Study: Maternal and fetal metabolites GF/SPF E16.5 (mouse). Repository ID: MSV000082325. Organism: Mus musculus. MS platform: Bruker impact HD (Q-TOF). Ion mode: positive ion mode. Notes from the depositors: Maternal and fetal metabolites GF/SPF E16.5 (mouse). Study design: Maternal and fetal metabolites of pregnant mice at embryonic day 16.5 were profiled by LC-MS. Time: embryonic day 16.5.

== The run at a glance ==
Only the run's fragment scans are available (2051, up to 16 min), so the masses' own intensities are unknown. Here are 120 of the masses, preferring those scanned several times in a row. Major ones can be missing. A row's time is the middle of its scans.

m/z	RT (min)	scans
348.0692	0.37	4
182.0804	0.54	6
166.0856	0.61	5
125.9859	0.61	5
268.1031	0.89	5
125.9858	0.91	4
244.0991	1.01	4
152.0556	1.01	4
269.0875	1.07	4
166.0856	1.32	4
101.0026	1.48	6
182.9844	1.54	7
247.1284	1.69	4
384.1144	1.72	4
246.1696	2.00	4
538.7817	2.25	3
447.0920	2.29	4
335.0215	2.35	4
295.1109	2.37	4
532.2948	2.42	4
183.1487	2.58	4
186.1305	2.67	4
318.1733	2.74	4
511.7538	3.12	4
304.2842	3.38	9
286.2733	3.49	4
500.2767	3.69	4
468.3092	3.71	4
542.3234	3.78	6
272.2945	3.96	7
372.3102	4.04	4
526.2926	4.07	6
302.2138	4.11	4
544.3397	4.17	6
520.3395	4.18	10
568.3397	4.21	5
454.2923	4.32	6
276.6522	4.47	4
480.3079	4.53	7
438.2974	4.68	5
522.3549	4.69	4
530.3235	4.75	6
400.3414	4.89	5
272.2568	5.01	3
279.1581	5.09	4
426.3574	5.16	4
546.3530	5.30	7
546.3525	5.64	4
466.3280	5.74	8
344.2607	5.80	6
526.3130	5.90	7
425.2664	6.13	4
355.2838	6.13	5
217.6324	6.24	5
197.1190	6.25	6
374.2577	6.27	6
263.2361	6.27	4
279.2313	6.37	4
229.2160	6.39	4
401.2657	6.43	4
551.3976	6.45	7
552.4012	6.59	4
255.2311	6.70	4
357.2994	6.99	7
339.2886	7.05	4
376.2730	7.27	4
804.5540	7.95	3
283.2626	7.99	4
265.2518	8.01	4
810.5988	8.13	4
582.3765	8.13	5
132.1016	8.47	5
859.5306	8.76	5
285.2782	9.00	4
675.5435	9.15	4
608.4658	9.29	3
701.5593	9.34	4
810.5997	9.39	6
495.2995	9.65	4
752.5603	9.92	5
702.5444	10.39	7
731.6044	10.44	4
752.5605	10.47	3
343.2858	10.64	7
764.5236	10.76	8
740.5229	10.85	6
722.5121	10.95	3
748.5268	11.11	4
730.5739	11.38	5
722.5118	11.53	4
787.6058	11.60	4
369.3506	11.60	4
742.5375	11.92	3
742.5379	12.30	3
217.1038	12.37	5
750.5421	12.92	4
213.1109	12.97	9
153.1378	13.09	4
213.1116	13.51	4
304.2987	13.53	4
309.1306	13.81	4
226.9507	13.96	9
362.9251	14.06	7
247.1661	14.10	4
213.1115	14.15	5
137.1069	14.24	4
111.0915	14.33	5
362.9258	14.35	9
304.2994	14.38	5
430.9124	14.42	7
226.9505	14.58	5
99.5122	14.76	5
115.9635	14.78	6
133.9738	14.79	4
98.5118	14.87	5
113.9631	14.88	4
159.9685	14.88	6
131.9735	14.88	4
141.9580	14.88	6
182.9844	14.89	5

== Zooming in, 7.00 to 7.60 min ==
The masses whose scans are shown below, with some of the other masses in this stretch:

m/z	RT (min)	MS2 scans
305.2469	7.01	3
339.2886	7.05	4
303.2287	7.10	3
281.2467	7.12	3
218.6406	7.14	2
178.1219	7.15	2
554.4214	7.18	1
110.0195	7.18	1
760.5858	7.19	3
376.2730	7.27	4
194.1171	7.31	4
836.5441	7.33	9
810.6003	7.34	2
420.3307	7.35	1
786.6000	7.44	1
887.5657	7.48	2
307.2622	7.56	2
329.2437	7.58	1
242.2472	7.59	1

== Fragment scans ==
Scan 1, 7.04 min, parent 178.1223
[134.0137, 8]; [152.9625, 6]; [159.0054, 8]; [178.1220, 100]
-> Ion formula probably C11H16NO+.

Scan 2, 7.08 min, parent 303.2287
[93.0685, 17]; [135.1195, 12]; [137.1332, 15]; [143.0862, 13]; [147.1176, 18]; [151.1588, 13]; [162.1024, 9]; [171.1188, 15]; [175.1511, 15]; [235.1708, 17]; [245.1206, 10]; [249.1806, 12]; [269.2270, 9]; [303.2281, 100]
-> Ion formula C18H32NaO2+; adduct and structure open. Another ion of the same compound would help confirm this.

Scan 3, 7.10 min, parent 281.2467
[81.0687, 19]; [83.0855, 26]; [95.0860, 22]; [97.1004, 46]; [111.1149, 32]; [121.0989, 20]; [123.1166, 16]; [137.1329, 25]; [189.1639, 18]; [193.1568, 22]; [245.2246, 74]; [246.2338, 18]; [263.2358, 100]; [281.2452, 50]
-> Ion formula C18H33O2+; adduct and structure open. Estimated probability 1.00. Class: Fatty Acyls.
Annotated peaks: 81.0687 C6H9+ | 83.0855 C6H11+ (loss of C12H22O2) | 95.0860 C7H11+ (loss of C11H22O2) | 97.1004 C7H13+ (loss of C11H20O2) | 123.1166 C9H15+ (loss of C9H18O2) | 137.1329 C10H17+ (loss of C8H16O2) | 193.1568 C13H21O+ (loss of C5H12O) | 245.2246 C18H29+ (loss of 2 H2O) | 246.2338 C18H30+• | 263.2358 C18H31O+ (loss of H2O) | 281.2452 C18H33O2+ precursor

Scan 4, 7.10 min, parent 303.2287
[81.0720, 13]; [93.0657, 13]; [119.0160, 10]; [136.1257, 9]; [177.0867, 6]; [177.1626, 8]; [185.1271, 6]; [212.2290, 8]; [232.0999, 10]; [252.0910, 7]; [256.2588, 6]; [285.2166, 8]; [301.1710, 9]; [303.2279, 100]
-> Ion formula C18H32NaO2+; adduct and structure open. Another ion of the same compound would help confirm this.

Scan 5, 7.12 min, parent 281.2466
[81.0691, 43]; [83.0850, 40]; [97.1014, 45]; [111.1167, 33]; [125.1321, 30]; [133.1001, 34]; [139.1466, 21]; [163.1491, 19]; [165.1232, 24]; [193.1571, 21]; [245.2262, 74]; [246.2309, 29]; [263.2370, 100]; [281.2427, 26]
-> Ion formula C18H33O2+; adduct and structure open. Estimated probability 1.00. Class: Fatty Acyls.
Annotated peaks: 81.0691 C6H9+ | 83.0850 C6H11+ (loss of C12H22O2) | 97.1014 C7H13+ (loss of C11H20O2) | 111.1167 C8H15+ (loss of C10H18O2) | 125.1321 C9H17+ (loss of C9H16O2) | 133.1001 C10H13+ | 139.1466 C10H19+ (loss of C8H14O2) | 193.1571 C13H21O+ (loss of C5H12O) | 245.2262 C18H29+ (loss of 2 H2O) | 263.2370 C18H31O+ (loss of H2O)

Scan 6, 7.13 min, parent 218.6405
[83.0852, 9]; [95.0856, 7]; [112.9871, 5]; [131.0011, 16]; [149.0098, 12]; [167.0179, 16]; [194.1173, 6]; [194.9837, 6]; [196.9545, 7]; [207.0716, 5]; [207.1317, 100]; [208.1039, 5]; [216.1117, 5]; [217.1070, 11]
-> No annotation.

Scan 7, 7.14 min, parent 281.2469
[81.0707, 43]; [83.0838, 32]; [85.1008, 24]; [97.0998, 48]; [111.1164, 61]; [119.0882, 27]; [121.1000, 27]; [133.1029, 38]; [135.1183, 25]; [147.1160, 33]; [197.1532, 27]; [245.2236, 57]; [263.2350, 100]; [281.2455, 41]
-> Probably FA 18:2, C18H32O2, as [M+H]+. Estimated probability 0.81.
Annotated peaks: 81.0707 C6H9+ | 85.1008 C6H13+ (loss of C12H20O2) | 97.0998 C7H13+ (loss of C11H20O2) | 111.1164 C8H15+ (loss of C10H18O2) | 121.1000 C9H13+ (loss of C9H20O2) | 147.1160 C11H15+ | 197.1532 C12H21O2+ (loss of C6H12) | 245.2236 C18H29+ (loss of 2 H2O) | 263.2350 C18H31O+ (loss of H2O) | 281.2455 C18H33O2+ precursor

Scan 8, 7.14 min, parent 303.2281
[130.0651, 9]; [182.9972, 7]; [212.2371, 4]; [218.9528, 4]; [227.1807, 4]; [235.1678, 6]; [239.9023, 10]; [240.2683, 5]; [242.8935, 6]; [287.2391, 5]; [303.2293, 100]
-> Appears at about the same time as scan 7, and the two masses fit one molecule, C18H32O2, as [M+H]+ there and [M+Na]+ here. The ion is then C18H32NaO2+.

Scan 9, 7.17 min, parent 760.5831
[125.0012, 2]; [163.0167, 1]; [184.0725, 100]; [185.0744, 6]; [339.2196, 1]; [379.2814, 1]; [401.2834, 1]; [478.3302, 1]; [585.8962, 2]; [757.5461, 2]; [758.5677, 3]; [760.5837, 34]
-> Lipid: PC 34:1 (C42H82NO8P, [M+H]+). Sum composition; the individual chains are not resolved.
Annotated peaks: 184.0725 C5H15NO4P+ | 760.5837 C42H83NO8P+ precursor

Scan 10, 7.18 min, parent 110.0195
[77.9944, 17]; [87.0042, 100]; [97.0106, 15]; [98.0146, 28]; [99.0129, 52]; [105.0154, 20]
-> Reads as inorganic or metal-containing ion. A better scan would help confirm this. Estimated probability 0.74.

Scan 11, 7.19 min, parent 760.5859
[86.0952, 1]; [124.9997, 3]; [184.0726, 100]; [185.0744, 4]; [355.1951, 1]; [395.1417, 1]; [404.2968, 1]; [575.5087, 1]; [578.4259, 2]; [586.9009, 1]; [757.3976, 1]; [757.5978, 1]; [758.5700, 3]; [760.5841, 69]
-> Fragments are those of a phosphatidylcholine. Mass fits PC 34:1, C42H82NO8P, as [M+H]+.
Annotated peaks: 184.0726 C5H15NO4P+ | 760.5841 C42H83NO8P+ precursor

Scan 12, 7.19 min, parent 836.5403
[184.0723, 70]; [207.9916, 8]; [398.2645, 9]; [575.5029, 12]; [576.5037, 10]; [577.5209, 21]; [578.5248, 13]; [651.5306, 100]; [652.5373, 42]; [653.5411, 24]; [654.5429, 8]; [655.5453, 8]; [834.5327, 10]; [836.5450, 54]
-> Lipid: PS 40:6 (C46H78NO10P, [M+H]+). Sum composition; the individual chains are not resolved.
Annotated peaks: 575.5029 C37H67O4+ | 655.5453 C39H75O7+ (loss of C7H4NO3P) | 836.5450 C46H79NO10P+ precursor

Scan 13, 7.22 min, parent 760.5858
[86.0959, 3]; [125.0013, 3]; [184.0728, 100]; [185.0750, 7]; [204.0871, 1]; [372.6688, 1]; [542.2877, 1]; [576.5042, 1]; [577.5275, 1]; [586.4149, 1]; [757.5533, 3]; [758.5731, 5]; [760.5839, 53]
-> Fragments are those of a phosphatidylcholine. Mass fits PC 34:1, C42H82NO8P, as [M+H]+. Only the total of carbons and double bonds is known.
Annotated peaks: 184.0728 C5H15NO4P+ | 760.5839 C42H83NO8P+ precursor

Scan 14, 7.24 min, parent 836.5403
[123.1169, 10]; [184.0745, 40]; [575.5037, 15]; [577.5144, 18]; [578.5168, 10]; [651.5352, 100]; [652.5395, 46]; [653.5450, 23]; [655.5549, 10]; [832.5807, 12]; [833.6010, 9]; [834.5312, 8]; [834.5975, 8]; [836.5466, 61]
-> Level 3: PS 40:6 | C46H78NO10P | [M+H]+.
Annotated peaks: 123.1169 C9H15+ | 577.5144 C37H69O4+ | 836.5466 C46H79NO10P+ precursor

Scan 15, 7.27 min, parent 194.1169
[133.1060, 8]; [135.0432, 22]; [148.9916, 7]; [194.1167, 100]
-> Ion formula C11H16NO2+; adduct and structure open. Estimated probability 0.92.
Annotated peaks: 135.0432 C8H7O2+ (loss of C3H9N) | 194.1167 C11H16NO2+ precursor

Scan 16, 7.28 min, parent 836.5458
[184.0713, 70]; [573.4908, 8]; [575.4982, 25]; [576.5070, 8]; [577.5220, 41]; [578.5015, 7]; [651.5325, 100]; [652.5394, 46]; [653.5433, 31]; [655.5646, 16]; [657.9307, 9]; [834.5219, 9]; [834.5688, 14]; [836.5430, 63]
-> PS 40:6, C46H78NO10P, [M+H]+; phosphatidylserine by its class-specific fragments. Sum composition; the individual chains are not resolved.
Annotated peaks: 575.4982 C37H67O4+ | 576.5070 C33H71NO4P+ | 577.5220 C40H67NO+• | 652.5394 C39H75NO4P+ (loss of C7H4O6) | 655.5646 C43H75O4+ (loss of C3H4NO6P) | 836.5430 C46H79NO10P+ precursor

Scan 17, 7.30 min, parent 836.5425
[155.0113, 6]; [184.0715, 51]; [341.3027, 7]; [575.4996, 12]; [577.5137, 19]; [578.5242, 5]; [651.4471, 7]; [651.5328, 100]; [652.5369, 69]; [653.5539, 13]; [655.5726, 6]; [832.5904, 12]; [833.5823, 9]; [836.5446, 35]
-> Level 3: PS 40:6 | C46H78NO10P | [M+H]+.
Annotated peaks: 341.3027 C21H41O3+ | 575.4996 C37H67O4+ | 577.5137 C37H69O4+ | 836.5446 C46H79NO10P+ precursor

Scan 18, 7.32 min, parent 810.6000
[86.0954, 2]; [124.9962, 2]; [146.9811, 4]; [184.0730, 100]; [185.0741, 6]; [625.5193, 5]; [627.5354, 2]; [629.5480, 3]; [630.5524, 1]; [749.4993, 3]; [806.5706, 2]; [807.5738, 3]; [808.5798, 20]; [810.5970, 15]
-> C46H85NO8P+; most likely C46H84NO8P as [M+H]+. No structure assigned. Estimated probability 0.96. Class: Glycerophospholipids.
Annotated peaks: 184.0730 C5H15NO4P+ | 810.5970 C46H85NO8P+ precursor

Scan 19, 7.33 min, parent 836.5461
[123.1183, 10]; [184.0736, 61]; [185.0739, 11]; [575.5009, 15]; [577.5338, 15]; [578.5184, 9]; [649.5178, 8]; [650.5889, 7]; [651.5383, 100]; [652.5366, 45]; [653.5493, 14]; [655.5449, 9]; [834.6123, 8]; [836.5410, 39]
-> Lipid: PS 40:6 (C46H78NO10P, [M+H]+). Sum composition; the individual chains are not resolved.
Annotated peaks: 575.5009 C37H67O4+ | 653.5493 C43H73O4+ (loss of C3H6NO6P) | 836.5410 C46H79NO10P+ precursor

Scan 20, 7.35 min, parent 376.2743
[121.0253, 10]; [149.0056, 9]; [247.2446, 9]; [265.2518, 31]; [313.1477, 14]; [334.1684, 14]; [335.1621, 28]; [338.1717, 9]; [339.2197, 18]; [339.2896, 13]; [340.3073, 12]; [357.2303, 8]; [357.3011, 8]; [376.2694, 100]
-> Not annotated.

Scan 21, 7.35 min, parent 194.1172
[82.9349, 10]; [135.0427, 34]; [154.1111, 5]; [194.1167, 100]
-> Ion formula C11H16NO2+; adduct and structure open. Estimated probability 0.94.
Annotated peaks: 135.0427 C8H7O2+ (loss of C3H9N) | 194.1167 C11H16NO2+ precursor

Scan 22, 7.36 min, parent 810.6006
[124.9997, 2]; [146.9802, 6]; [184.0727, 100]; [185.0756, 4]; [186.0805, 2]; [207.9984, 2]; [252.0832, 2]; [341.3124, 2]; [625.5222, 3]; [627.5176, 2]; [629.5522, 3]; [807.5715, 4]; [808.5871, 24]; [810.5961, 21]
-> C46H85NO8P+; most likely C46H84NO8P as [M+H]+. No structure assigned. Estimated probability 0.95. Class: Glycerophospholipids.
Annotated peaks: 184.0727 C5H15NO4P+ | 810.5961 C46H85NO8P+ precursor

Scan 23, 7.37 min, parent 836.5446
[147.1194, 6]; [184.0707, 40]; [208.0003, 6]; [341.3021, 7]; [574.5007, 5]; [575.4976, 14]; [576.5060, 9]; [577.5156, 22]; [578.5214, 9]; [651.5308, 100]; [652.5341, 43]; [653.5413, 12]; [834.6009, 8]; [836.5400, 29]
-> Lipid: PS 40:6 (C46H78NO10P, [M+H]+). Only the total of carbons and double bonds is known.
Annotated peaks: 208.0003 C5H7NO6P+ | 341.3021 C21H41O3+ | 574.5007 C33H68NO6+ | 575.4976 C37H67O4+ | 576.5060 C33H71NO4P+ | 577.5156 C37H69O4+ | 836.5400 C46H79NO10P+ precursor

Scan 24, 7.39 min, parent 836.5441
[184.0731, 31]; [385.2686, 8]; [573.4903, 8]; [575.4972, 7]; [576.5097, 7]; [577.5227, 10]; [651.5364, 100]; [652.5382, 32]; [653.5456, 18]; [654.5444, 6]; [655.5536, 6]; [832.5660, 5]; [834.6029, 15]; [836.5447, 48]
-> phosphatidylserine; PS 40:6; C46H78NO10P; [M+H]+. Only the total of carbons and double bonds is known.
Annotated peaks: 385.2686 C18H42O6P+ | 653.5456 C43H73O4+ (loss of C3H6NO6P) | 836.5447 C46H79NO10P+ precursor

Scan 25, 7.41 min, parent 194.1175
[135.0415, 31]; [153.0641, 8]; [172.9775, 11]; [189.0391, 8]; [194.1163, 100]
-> Ion formula probably C11H16NO2+.

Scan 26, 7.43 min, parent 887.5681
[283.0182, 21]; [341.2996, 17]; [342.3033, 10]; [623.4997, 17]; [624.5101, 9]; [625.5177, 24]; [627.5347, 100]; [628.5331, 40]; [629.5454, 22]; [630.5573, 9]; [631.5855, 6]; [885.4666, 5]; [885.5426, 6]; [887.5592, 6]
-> A weak lead: PI 38:4, C47H83O13P, [M+H]+. A better scan would help confirm this. Estimated probability 0.70.
Annotated peaks: 283.0182 C8H12O9P+ | 627.5347 C41H71O4+ | 629.5454 C41H73O4+ | 631.5855 C38H79O6+ | 887.5592 C47H84O13P+ precursor

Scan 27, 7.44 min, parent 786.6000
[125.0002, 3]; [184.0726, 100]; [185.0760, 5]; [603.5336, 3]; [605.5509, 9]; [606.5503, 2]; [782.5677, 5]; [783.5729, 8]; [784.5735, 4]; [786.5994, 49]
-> Fragments are those of a phosphatidylcholine. Mass fits PC 36:2, C44H84NO8P, as [M+H]+. Sum composition; the individual chains are not resolved.
Annotated peaks: 184.0726 C5H15NO4P+ | 786.5994 C44H85NO8P+ precursor

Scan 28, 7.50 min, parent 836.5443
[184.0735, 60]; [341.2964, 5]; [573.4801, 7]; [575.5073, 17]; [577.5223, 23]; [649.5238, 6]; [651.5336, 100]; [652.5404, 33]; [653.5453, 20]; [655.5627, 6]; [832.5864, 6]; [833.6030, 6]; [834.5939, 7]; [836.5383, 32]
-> Level 3: PS 40:6 | C46H78NO10P | [M+H]+.
Annotated peaks: 577.5223 C40H67NO+• | 652.5404 C39H75NO4P+ (loss of C7H4O6) | 653.5453 C43H73O4+ (loss of C3H6NO6P) | 655.5627 C43H75O4+ (loss of C3H4NO6P) | 836.5383 C46H79NO10P+ precursor

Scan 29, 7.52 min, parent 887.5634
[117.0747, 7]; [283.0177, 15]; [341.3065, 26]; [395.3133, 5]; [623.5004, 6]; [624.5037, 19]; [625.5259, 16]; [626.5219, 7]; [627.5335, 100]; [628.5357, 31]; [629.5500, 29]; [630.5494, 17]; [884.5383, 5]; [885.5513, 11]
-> Probably PI 38:4, C47H83O13P, as [M+H]+. Estimated probability 0.77.
Annotated peaks: 395.3133 C24H43O4+ | 625.5259 C38H74O4P+ | 627.5335 C41H71O4+ | 629.5500 C41H73O4+

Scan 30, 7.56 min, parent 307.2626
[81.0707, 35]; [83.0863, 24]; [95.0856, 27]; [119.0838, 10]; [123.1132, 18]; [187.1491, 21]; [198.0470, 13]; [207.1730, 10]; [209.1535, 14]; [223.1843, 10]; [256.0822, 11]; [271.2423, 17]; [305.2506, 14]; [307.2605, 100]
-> Ion formula C20H35O2+; adduct and structure open.

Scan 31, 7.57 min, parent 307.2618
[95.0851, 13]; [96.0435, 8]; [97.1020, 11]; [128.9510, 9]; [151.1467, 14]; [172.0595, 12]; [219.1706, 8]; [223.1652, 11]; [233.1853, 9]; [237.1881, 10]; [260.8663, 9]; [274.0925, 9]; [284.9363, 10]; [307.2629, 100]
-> Ion formula probably C20H35O2+.

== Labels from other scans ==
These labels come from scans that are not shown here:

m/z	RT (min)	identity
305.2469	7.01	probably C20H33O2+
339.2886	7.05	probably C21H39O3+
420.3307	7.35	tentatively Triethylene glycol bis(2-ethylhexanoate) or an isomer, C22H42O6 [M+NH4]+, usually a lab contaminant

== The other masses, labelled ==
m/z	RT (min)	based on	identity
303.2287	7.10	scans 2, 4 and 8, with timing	probably [M+Na]+ of the molecule that gives 281.2467 (likely FA 18:2)
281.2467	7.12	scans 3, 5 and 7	likely FA 18:2, C18H32O2 [M+H]+
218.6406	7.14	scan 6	unknown
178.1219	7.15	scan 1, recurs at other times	tentatively C11H16NO+ (perhaps background, or a peak's tail)
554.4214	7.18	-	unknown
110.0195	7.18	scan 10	probably an inorganic or metal-containing ion
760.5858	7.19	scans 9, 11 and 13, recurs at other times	PC 34:1, C42H82NO8P [M+H]+ (perhaps background, or a peak's tail)
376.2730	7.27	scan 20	unknown
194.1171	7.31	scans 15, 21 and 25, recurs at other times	C11H16NO2+ (perhaps background, or a peak's tail)
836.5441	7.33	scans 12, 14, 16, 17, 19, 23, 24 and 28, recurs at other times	PS 40:6, C46H78NO10P [M+H]+ (perhaps background, or a peak's tail)
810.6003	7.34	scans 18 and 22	probably C46H84NO8P [M+H]+
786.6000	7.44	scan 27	PC 36:2, C44H84NO8P [M+H]+
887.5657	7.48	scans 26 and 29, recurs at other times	likely PI 38:4, C47H83O13P [M+H]+ (perhaps background, or a peak's tail)
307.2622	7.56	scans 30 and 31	probably C20H35O2+
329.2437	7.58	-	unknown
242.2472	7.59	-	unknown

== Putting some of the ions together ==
- At 7.12 min, 2 masses probably come from one molecule, likely FA 18:2 (C18H32O2): 281.2467 [M+H]+ and 303.2287 [M+Na]+.